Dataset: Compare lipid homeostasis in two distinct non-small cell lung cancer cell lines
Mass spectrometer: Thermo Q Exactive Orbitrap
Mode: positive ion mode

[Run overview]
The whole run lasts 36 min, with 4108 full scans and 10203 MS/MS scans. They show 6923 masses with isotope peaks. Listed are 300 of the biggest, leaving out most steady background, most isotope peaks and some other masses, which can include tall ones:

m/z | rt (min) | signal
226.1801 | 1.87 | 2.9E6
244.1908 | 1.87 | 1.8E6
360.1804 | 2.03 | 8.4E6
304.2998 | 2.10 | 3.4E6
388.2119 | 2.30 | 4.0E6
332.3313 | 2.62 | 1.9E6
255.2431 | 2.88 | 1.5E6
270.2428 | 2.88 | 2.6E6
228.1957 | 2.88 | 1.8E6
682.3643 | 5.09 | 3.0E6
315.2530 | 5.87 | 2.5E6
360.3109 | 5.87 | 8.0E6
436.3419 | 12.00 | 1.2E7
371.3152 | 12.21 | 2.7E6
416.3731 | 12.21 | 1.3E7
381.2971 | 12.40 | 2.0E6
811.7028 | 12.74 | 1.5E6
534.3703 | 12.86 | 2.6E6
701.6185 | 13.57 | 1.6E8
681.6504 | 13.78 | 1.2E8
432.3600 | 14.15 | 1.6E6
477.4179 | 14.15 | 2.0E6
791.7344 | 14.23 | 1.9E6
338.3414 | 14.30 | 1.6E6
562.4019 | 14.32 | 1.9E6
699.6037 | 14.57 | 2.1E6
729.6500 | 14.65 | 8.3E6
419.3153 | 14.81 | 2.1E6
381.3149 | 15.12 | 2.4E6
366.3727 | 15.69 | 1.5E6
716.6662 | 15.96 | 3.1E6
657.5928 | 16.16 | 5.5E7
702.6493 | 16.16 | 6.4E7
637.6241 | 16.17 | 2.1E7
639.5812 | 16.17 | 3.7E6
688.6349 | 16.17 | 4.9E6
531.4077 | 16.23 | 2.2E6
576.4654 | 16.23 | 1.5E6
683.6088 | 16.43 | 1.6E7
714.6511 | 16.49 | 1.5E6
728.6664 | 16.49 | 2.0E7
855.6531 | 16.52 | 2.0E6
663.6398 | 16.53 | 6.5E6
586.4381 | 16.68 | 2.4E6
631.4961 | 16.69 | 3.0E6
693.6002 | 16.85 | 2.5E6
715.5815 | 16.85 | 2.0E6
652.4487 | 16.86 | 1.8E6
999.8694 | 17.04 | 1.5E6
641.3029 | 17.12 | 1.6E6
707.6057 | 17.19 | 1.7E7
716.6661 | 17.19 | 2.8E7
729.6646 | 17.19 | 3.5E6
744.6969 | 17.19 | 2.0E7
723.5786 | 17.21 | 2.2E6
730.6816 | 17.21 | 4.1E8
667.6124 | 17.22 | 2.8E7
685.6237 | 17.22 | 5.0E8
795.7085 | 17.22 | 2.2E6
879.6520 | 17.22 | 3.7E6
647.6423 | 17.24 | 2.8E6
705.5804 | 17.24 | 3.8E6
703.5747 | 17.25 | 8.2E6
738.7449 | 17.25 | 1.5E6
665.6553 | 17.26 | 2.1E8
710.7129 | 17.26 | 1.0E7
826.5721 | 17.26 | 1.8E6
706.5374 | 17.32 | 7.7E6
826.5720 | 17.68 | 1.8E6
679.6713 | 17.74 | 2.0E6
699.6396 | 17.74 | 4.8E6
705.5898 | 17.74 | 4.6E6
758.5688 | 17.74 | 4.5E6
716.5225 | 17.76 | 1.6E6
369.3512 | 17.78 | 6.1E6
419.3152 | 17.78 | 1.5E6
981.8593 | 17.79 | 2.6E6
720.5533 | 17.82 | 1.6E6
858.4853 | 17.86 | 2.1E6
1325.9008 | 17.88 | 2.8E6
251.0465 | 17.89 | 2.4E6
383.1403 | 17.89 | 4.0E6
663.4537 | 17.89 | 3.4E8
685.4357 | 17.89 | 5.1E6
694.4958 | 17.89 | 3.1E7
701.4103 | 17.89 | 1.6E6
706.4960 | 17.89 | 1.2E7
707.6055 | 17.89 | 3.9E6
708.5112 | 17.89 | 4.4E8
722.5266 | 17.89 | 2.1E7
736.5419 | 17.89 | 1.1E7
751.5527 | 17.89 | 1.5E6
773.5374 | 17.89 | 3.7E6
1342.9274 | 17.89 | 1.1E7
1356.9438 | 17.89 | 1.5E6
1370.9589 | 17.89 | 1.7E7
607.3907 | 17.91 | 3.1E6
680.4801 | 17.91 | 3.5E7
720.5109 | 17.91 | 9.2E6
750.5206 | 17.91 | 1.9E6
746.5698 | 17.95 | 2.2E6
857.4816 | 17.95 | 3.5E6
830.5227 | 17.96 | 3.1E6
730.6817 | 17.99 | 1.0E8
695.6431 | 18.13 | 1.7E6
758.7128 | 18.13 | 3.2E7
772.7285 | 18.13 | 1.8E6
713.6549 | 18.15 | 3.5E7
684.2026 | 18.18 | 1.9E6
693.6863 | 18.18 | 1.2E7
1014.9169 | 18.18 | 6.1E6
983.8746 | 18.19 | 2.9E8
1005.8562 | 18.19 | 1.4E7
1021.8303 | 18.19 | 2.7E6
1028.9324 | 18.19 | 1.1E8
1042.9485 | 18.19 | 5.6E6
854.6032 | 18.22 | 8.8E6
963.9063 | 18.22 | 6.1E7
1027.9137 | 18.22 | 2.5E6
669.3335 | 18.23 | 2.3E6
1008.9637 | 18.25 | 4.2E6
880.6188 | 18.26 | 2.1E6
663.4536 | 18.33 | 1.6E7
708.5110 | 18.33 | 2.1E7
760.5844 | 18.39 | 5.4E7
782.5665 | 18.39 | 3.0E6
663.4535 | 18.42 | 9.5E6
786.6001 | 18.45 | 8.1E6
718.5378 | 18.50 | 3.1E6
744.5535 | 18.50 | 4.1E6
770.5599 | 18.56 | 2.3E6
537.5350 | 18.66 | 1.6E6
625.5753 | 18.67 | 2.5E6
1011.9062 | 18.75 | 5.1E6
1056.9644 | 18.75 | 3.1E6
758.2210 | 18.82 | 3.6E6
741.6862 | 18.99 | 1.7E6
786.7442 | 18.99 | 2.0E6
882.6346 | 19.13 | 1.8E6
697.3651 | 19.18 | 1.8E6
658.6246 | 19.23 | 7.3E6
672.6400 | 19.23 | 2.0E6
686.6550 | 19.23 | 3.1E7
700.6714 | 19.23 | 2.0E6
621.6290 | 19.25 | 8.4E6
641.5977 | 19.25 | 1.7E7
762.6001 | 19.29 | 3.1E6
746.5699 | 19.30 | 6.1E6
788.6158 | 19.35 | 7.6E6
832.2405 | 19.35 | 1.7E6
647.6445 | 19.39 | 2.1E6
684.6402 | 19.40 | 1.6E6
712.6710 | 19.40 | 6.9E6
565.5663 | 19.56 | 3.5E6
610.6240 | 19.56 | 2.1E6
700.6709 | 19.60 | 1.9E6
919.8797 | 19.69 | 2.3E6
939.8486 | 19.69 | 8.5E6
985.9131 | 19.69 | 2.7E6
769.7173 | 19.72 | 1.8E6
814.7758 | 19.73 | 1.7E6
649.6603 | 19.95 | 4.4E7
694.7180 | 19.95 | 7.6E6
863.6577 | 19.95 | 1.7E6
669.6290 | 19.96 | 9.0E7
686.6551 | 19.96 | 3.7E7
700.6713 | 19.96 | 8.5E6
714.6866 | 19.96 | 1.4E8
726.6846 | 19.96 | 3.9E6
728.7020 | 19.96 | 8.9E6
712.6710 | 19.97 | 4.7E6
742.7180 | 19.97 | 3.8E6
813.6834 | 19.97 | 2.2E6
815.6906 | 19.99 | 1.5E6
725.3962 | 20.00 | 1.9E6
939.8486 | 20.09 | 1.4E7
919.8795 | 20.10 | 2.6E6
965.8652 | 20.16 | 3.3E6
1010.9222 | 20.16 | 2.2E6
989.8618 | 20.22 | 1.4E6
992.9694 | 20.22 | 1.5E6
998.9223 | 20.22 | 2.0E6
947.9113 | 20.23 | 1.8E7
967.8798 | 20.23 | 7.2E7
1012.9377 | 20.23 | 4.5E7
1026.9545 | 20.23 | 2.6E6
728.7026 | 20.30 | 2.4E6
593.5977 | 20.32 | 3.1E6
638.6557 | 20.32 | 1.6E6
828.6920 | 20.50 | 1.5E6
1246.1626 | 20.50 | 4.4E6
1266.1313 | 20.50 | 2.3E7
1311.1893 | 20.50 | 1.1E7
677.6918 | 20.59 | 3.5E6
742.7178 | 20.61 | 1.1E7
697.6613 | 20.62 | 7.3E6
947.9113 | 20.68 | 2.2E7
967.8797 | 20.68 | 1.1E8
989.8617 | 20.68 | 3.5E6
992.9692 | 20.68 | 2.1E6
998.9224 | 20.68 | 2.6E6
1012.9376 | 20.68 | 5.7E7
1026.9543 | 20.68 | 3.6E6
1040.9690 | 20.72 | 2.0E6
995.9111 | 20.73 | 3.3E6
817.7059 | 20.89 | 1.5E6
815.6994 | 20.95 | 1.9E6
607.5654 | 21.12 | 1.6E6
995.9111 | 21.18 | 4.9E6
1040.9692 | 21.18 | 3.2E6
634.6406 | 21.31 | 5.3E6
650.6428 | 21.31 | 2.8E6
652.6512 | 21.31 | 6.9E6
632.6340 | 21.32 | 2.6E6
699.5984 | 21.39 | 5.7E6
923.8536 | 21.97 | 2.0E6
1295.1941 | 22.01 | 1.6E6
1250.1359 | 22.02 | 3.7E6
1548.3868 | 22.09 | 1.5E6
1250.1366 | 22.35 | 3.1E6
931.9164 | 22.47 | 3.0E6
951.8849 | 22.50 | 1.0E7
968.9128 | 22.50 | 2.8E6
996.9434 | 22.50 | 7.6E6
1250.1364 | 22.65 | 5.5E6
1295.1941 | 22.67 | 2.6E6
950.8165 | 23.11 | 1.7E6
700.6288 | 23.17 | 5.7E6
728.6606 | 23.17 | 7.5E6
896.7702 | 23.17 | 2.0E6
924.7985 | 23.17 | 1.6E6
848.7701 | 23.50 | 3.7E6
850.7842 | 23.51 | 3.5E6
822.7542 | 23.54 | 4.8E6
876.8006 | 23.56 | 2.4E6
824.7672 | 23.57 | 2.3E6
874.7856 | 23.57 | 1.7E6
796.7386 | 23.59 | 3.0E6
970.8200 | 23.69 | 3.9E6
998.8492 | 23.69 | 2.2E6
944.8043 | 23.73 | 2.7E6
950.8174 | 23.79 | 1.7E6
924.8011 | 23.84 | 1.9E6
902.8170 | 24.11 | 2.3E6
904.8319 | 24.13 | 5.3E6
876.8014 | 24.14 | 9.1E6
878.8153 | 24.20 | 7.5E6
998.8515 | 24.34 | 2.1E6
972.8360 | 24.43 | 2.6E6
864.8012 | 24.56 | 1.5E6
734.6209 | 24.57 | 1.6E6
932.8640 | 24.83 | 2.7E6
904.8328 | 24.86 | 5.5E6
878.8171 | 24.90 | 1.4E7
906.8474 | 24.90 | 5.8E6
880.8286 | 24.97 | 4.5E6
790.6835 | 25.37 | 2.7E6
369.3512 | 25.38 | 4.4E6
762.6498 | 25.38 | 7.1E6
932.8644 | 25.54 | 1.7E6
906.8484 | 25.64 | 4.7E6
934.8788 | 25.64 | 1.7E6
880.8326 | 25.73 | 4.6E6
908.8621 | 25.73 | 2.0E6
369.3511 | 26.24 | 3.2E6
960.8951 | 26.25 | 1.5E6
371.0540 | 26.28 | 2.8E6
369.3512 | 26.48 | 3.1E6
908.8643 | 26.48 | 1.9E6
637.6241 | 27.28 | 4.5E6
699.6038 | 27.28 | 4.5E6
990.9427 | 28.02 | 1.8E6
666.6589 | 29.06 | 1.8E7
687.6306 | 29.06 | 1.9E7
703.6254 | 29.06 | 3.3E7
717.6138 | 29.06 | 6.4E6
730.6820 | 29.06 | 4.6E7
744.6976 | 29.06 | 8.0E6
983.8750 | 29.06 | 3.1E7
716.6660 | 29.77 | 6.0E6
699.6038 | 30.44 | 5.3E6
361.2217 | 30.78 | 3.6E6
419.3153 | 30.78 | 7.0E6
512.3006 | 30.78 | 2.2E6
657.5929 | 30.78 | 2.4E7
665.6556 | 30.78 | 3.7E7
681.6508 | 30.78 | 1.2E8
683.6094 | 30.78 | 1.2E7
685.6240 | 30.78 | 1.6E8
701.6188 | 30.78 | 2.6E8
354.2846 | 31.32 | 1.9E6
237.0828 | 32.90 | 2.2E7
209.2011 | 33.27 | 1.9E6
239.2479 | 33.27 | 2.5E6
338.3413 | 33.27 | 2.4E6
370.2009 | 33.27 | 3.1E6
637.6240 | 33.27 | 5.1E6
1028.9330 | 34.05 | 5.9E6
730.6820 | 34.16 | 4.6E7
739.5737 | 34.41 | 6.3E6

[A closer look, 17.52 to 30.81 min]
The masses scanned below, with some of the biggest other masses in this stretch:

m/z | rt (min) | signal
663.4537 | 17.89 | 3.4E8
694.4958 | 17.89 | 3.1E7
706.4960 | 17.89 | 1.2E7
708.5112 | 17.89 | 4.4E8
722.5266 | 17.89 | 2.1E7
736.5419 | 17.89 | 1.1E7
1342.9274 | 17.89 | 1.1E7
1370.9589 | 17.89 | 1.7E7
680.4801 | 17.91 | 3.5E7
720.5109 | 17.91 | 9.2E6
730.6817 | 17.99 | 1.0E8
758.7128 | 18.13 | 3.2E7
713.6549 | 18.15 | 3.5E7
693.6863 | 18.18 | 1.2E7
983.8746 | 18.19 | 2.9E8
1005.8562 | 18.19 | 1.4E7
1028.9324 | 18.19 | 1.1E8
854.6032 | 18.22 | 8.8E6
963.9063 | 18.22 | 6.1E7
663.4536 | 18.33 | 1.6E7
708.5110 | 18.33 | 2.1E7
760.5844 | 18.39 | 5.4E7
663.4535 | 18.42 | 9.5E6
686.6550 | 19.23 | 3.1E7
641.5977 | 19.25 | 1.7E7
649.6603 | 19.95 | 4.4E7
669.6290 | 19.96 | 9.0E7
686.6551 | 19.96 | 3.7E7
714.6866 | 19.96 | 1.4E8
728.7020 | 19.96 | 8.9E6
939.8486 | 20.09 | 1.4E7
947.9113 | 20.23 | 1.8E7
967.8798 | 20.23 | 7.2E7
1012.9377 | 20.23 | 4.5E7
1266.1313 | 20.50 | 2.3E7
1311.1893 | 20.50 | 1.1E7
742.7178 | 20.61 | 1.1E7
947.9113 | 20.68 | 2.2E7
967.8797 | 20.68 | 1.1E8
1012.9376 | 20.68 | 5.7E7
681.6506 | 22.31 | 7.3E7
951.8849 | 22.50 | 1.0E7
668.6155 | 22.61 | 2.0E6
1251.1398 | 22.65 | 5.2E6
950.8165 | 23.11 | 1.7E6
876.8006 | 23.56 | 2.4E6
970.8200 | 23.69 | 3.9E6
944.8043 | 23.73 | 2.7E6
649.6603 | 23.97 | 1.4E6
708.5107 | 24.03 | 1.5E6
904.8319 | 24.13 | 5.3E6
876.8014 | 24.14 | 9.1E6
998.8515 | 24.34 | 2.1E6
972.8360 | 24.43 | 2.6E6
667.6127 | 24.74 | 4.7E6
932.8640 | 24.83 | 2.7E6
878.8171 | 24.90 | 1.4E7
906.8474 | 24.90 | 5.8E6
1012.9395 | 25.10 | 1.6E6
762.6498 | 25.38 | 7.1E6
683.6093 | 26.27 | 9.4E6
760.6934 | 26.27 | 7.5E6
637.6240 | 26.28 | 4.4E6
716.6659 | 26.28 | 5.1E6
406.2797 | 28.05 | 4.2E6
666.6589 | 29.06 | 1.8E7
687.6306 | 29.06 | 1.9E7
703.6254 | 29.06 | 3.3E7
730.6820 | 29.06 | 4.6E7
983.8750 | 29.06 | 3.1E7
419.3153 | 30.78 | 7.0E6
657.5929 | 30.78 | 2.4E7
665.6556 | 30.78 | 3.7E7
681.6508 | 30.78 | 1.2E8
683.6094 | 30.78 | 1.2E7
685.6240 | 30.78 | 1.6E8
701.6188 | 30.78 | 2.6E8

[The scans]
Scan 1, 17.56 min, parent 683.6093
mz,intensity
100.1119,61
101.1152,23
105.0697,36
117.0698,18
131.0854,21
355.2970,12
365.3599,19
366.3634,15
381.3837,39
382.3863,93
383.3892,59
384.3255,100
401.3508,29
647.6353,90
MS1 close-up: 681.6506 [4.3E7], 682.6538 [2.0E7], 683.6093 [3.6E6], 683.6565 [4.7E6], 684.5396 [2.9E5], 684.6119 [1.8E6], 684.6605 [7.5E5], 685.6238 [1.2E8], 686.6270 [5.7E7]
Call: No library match. No formula scored well. Losses from the precursor: HCl to 647.6353. Small ions: 131.0854 C10H11+, 117.0698 C9H9+, 105.0697 C8H9+, 100.1119 C6H14N+. The spectrum may be mixed.

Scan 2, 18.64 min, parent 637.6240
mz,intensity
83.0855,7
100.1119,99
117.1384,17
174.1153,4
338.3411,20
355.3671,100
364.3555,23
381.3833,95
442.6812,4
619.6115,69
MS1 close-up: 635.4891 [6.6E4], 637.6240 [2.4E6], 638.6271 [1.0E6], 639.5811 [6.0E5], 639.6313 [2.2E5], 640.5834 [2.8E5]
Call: Likely formula C40H80N2O3 ([M+H]+, ion C40H81N2O3+). Estimated probability 0.98. Likely class: Fatty Acyls.

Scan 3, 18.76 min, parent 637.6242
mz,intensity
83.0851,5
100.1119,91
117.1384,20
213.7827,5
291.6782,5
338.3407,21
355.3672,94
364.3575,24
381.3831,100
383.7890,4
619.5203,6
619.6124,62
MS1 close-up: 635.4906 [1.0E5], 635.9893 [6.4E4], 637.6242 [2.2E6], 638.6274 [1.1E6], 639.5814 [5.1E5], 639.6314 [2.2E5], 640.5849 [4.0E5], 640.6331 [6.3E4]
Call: Likely formula C40H80N2O3 ([M+H]+, ion C40H81N2O3+). Estimated probability 0.98. Likely class: Fatty Acyls.

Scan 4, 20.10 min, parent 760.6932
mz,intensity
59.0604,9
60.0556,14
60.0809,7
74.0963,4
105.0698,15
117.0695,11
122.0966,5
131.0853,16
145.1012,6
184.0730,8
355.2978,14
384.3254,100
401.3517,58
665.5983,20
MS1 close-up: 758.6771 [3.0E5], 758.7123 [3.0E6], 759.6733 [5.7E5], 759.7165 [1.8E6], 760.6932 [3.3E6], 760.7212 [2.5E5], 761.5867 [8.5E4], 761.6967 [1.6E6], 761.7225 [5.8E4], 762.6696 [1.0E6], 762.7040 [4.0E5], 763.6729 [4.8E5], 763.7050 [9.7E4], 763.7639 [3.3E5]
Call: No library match. No formula scored well. Small ions: 131.0853 C10H11+, 117.0695 C9H9+, 105.0698 C8H9+, 60.0809 C3H10N+, 59.0604 C2H7N2+.

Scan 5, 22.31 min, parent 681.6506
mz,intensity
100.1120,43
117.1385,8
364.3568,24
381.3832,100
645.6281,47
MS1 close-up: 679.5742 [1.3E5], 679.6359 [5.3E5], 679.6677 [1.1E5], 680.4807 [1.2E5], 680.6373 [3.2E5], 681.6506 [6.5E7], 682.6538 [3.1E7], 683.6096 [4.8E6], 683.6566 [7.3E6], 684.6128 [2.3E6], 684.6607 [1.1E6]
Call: Tentatively CCCCCCC(O)CCCCCCCCCCC(=O)NCCCCCCNC(=O)CCCCCCCCCCC(O)CCCCCC or a related isomer (C42H84N2O4, [M+H]+). Estimated probability 0.51. Likely class: Fatty Acyls.

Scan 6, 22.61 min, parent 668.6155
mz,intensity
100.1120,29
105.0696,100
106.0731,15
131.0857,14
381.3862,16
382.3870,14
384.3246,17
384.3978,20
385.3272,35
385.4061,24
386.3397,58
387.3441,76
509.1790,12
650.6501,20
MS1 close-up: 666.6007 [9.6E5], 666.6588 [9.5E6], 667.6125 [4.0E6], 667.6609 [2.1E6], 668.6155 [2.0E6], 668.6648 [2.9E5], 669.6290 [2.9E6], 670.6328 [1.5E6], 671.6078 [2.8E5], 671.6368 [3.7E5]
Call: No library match. Candidate ion formulas, none certain: C41H82NO5+, score 0.46. Small ions: 131.0857 C10H11+, 105.0696 C8H9+, 100.1120 C6H14N+.

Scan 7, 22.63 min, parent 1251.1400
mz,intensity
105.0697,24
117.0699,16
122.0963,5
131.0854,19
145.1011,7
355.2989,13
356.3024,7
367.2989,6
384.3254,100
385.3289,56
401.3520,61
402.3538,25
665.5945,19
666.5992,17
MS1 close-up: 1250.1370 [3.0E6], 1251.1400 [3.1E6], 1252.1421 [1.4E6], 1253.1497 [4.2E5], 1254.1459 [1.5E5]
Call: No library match. No formula scored well. Small ions: 145.1011 C11H13+, 131.0854 C10H11+, 122.0963 C8H12N+, 117.0699 C9H9+, 105.0697 C8H9+.

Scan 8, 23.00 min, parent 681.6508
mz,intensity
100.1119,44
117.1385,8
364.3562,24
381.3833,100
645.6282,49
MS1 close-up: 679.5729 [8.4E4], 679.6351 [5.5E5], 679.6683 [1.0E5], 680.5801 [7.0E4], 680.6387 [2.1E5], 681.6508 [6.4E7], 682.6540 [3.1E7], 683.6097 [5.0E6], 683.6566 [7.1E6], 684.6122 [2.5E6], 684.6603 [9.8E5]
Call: Tentatively CCCCCCC(O)CCCCCCCCCCC(=O)NCCCCCCNC(=O)CCCCCCCCCCC(O)CCCCCC or a related isomer (C42H84N2O4, [M+H]+). Estimated probability 0.51. Likely class: Fatty Acyls.

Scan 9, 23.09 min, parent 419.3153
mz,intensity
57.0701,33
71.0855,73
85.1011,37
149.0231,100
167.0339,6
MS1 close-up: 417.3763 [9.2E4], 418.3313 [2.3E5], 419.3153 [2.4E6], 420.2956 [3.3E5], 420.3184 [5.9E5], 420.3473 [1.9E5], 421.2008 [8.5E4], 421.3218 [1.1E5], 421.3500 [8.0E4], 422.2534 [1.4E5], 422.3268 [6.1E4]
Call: Likely formula C26H42O4 ([M+H]+, ion C26H43O4+). Estimated probability 0.99. Likely class: Benzene and substituted derivatives.

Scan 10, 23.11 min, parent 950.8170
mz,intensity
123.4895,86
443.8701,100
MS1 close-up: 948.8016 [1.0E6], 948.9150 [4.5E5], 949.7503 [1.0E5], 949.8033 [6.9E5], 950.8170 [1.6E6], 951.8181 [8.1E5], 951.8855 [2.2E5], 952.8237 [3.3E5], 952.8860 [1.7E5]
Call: Ion formula probably C61H108NO6+. A better scan would help confirm this. Some main peaks are unassigned, so the spectrum may be mixed.

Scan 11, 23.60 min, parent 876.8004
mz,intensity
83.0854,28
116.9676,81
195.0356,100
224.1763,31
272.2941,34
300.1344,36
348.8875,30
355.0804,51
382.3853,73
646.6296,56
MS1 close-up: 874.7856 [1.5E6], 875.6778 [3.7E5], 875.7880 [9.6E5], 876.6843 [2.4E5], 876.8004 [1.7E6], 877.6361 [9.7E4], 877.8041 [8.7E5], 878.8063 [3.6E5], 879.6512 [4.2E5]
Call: Ion formula probably C55H106NO6+. Some main peaks are unassigned, so the spectrum may be mixed.

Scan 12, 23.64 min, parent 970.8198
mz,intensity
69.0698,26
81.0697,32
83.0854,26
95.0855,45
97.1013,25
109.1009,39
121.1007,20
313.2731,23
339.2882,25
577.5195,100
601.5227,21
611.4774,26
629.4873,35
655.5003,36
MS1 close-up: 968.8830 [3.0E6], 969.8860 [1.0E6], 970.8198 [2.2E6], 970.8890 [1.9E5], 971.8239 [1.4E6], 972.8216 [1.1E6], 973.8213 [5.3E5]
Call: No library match. No formula scored well. Small ions: 109.1009 C8H13+, 95.0855 C7H11+, 83.0854 C6H11+, 81.0697 C6H9+, 69.0698 C5H9+.

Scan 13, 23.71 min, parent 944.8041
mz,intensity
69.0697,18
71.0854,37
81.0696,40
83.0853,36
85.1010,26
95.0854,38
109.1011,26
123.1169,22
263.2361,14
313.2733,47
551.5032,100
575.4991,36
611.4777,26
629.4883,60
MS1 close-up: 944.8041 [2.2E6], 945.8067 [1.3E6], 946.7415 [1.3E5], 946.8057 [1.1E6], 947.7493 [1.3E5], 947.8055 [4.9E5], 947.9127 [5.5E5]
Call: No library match. No formula scored well. Small ions: 95.0854 C7H11+, 85.1010 C6H13+, 83.0853 C6H11+, 81.0696 C6H9+, 71.0854 C5H11+.

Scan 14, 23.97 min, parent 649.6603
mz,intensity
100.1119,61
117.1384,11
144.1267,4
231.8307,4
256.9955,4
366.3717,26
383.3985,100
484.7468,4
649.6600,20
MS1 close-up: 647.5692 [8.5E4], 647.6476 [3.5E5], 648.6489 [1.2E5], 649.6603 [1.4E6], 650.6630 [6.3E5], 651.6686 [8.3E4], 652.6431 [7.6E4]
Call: Tentatively N-[6-(octadecanoylamino)hexyl]octadecanamide, CCCCCCCCCCCCCCCCCC(=O)NCCCCCCNC(=O)CCCCCCCCCCCCCCCCC or a related isomer (C42H84N2O2, [M+H]+). Estimated probability 0.52. Likely class: Fatty Acyls.
Structure candidates for C42H84N2O2 [M+H]+, most likely first: N-[6-(octadecanoylamino)hexyl]octadecanamide, CCCCCCCCCCCCCCCCCC(=O)NCCCCCCNC(=O)CCCCCCCCCCCCCCCCC: 0.37; something else: 0.63

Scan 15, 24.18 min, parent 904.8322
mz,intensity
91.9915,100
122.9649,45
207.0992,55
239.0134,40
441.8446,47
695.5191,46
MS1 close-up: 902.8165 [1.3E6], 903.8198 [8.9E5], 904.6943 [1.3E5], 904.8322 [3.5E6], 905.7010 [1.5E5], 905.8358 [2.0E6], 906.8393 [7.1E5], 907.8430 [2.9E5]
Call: Ion formula probably C57H110NO6+. Some main peaks are unassigned, so the spectrum may be mixed.

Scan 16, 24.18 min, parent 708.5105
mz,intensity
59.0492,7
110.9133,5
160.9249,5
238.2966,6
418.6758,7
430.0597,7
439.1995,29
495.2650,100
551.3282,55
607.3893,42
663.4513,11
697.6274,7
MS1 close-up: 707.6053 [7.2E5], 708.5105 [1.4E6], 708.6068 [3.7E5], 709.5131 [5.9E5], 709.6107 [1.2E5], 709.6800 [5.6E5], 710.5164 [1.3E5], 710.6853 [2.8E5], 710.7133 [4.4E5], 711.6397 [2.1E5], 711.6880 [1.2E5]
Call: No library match. No formula scored well. Losses from the precursor: C2H7N to 663.4513. Small ions: 59.0492 C3H7O+.

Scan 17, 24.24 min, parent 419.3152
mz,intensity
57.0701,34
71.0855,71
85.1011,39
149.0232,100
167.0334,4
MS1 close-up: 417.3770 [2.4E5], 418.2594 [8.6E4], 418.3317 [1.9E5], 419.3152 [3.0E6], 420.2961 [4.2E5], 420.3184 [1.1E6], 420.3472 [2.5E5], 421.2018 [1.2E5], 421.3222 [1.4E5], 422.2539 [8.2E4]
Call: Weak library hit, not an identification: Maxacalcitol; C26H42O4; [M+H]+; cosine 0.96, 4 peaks. Candidate ion formulas, none certain: C26H43O4+, score 0.84. Small ions: 85.1011 C6H13+, 71.0855 C5H11+, 57.0701 C4H9+.

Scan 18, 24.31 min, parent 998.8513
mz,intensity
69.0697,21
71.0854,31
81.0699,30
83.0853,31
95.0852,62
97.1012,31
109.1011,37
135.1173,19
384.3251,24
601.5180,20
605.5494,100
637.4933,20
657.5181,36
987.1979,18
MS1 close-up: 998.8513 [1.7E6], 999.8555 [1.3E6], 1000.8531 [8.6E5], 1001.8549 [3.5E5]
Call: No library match. No formula scored well. Small ions: 109.1011 C8H13+, 97.1012 C7H13+, 95.0852 C7H11+, 83.0853 C6H11+, 71.0854 C5H11+.

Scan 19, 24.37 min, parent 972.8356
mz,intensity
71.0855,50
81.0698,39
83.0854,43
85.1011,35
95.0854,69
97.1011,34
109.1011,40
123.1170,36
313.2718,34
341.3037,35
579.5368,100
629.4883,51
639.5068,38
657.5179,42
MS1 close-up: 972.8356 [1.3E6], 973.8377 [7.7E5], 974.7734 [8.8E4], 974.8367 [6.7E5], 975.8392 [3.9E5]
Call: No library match. No formula scored well. Small ions: 109.1011 C8H13+, 95.0854 C7H11+, 83.0854 C6H11+, 81.0698 C6H9+, 71.0855 C5H11+.

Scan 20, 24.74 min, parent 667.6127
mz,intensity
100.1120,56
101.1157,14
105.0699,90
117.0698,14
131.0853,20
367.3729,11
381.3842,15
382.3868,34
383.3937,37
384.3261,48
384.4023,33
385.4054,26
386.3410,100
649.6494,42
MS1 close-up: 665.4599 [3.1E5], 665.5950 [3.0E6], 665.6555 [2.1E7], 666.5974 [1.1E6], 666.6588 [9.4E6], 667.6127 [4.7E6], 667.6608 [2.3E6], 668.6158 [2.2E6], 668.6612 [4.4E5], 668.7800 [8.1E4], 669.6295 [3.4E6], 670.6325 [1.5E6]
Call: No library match. Candidate ion formulas, none certain: C44H79N2O2+, score 0.64. Small ions: 131.0853 C10H11+, 117.0698 C9H9+, 105.0699 C8H9+, 100.1120 C6H14N+.

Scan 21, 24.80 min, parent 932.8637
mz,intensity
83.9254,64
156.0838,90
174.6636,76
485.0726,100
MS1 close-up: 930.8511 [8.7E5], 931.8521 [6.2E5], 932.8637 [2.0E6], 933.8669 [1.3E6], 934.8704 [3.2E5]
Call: Ion formula probably C59H114NO6+. Some main peaks are unassigned, so the spectrum may be mixed.

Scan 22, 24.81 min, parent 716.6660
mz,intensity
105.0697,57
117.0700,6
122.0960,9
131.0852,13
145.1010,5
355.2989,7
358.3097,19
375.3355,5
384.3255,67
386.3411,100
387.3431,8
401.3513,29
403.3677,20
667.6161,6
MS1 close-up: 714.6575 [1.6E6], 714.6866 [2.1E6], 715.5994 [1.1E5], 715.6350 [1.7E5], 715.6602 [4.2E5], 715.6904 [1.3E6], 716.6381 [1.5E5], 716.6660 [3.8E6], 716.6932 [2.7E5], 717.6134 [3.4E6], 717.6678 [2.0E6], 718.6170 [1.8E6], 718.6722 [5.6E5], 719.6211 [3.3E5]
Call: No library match. Candidate ion formulas, none certain: C45H86N3O3+, score 0.24. Small ions: 145.1010 C11H13+, 131.0852 C10H11+, 122.0960 C8H12N+, 117.0700 C9H9+, 105.0697 C8H9+.

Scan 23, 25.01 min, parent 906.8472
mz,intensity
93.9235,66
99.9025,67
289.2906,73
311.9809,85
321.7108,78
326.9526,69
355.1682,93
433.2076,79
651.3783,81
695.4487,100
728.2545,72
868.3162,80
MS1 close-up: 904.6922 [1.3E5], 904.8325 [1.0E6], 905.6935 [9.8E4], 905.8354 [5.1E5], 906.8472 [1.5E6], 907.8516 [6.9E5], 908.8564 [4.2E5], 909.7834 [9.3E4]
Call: Ion formula probably C57H112NO6+. Some main peaks are unassigned, so the spectrum may be mixed.

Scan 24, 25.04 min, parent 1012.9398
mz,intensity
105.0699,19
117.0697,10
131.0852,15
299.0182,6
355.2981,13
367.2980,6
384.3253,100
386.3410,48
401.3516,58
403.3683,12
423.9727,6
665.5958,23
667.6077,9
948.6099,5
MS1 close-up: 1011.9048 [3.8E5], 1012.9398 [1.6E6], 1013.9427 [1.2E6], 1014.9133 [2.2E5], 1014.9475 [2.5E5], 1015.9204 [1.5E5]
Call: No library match. No formula scored well. Small ions: 131.0852 C10H11+, 117.0697 C9H9+, 105.0699 C8H9+.

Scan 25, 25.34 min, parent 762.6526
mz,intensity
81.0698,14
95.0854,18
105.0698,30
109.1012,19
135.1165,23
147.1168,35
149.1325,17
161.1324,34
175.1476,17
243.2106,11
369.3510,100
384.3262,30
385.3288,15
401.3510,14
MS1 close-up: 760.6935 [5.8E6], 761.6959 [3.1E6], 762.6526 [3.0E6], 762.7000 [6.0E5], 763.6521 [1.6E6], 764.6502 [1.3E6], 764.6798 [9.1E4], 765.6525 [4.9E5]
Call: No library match. No formula scored well. Small ions: 161.1324 C12H17+, 147.1168 C11H15+, 135.1165 C10H15+, 109.1012 C8H13+, 105.0698 C8H9+.

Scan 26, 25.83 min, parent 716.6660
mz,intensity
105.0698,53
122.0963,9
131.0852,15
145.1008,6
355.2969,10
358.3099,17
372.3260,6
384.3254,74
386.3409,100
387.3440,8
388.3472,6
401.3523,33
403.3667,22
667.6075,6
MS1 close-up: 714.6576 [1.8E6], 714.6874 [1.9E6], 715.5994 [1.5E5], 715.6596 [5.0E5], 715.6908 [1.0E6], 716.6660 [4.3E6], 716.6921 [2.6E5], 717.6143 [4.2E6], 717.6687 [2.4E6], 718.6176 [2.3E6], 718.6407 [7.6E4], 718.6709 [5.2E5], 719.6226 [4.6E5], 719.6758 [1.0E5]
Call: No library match. No formula scored well. Small ions: 145.1008 C11H13+, 131.0852 C10H11+, 122.0963 C8H12N+, 105.0698 C8H9+.

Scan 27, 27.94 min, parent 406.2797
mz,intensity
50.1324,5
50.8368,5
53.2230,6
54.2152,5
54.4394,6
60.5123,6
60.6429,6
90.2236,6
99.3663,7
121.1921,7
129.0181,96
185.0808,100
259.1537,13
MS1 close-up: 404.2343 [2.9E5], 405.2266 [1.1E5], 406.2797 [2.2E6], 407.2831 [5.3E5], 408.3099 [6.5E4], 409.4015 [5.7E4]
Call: Likely formula C20H36O7 ([M+NH4]+, ion C20H40NO7+). Estimated probability 0.99. Likely class: Carboxylic acids and derivatives.
Structure candidates for C20H36O7 [M+NH4]+, most likely first: CCCCCCOC(=O)C(O)(CC(=O)OCCCC)CC(=O)OCCCC: 0.28; CCCCCCOC(=O)CC(O)(CC(=O)OCCCC)C(=O)OCCCC (in silico): 0.15; tributyl 2-ethoxypropane-1,2,3-tricarboxylate, CCCCOC(=O)CC(CC(=O)OCCCC)(OCC)C(=O)OCCCC: 0.04; something else: 0.53

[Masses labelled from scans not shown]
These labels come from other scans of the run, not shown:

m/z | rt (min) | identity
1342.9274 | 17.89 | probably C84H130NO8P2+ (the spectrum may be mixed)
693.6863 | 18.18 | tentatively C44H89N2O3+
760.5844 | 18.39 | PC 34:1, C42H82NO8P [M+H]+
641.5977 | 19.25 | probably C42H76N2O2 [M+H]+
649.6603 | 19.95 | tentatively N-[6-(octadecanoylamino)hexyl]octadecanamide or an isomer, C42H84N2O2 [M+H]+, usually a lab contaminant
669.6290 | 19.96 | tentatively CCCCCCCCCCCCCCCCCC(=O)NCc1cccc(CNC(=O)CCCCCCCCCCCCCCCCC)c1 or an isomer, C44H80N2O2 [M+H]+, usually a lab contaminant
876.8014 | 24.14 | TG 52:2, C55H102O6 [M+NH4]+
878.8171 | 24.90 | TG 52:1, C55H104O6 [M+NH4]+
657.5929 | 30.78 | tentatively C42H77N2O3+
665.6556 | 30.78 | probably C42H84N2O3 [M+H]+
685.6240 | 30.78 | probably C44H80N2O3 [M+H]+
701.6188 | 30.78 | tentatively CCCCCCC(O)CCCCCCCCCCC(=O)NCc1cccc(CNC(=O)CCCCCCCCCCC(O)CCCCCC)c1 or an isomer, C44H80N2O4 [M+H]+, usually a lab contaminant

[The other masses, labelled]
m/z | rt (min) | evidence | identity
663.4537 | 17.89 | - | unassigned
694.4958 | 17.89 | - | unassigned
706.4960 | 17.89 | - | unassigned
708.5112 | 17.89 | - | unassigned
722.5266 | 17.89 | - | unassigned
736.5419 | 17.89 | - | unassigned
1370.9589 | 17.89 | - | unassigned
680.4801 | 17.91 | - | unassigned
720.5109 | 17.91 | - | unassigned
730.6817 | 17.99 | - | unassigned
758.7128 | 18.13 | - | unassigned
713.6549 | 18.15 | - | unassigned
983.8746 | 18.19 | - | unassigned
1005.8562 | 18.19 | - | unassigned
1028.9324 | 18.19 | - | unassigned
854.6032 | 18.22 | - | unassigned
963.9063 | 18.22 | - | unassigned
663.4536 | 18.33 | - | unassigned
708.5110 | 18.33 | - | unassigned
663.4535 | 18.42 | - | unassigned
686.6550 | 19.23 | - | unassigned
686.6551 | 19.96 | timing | probably [M+NH4]+ of the molecule that gives 669.6290 (C44H80N2O2), usually a lab contaminant
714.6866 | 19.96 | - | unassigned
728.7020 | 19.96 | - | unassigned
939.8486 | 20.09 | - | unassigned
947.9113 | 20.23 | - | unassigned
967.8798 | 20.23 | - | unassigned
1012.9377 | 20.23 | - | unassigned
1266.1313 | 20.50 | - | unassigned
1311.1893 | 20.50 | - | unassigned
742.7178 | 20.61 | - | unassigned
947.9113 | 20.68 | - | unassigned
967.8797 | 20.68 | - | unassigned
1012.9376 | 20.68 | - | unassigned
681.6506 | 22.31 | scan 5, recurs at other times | tentatively CCCCCCC(O)CCCCCCCCCCC(=O)NCCCCCCNC(=O)CCCCCCCCCCC(O)CCCCCC or an isomer, C42H84N2O4 [M+H]+, usually a lab contaminant (perhaps background, or a peak's tail)
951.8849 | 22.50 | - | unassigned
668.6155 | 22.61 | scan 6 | unassigned
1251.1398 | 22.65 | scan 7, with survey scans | probably an isotope peak of 1250.1364
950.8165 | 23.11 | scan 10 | tentatively C61H108NO6+ (the spectrum may be mixed)
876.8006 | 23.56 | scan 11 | tentatively C55H106NO6+ (the spectrum may be mixed)
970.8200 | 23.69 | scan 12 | unassigned
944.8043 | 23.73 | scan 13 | unassigned
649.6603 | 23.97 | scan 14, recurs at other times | tentatively N-[6-(octadecanoylamino)hexyl]octadecanamide or an isomer, C42H84N2O2 [M+H]+, usually a lab contaminant (perhaps background, or a peak's tail)
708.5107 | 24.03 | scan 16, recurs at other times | unassigned (perhaps background, or a peak's tail)
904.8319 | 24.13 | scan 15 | tentatively C57H110NO6+ (the spectrum may be mixed)
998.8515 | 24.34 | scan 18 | unassigned
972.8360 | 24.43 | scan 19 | unassigned
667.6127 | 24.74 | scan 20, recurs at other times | unassigned (perhaps background, or a peak's tail)
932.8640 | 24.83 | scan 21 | tentatively C59H114NO6+ (the spectrum may be mixed)
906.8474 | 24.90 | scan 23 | tentatively C57H112NO6+ (the spectrum may be mixed)
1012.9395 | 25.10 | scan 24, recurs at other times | unassigned (perhaps background, or a peak's tail)
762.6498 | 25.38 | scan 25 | unassigned
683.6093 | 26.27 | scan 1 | unassigned
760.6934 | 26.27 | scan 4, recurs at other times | unassigned (perhaps background, or a peak's tail)
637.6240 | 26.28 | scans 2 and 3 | probably C40H80N2O3 [M+H]+
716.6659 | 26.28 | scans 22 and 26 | unassigned
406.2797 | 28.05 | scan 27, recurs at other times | probably C20H36O7 [M+NH4]+ (perhaps background, or a peak's tail)
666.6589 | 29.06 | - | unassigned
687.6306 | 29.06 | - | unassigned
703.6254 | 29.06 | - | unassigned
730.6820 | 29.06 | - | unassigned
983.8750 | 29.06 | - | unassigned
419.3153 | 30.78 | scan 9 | probably C26H42O4 [M+H]+
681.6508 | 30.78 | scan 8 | tentatively CCCCCCC(O)CCCCCCCCCCC(=O)NCCCCCCNC(=O)CCCCCCCCCCC(O)CCCCCC or an isomer, C42H84N2O4 [M+H]+, usually a lab contaminant
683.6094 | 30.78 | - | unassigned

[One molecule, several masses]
- At 19.96 min, 2 masses probably come from one molecule, tentatively CCCCCCCCCCCCCCCCCC(=O)NCc1cccc(CNC(=O)CCCCCCCCCCCCCCCCC)c1 or an isomer (C44H80N2O2), usually a lab contaminant: 669.6290 [M+H]+ and 686.6551 [M+NH4]+.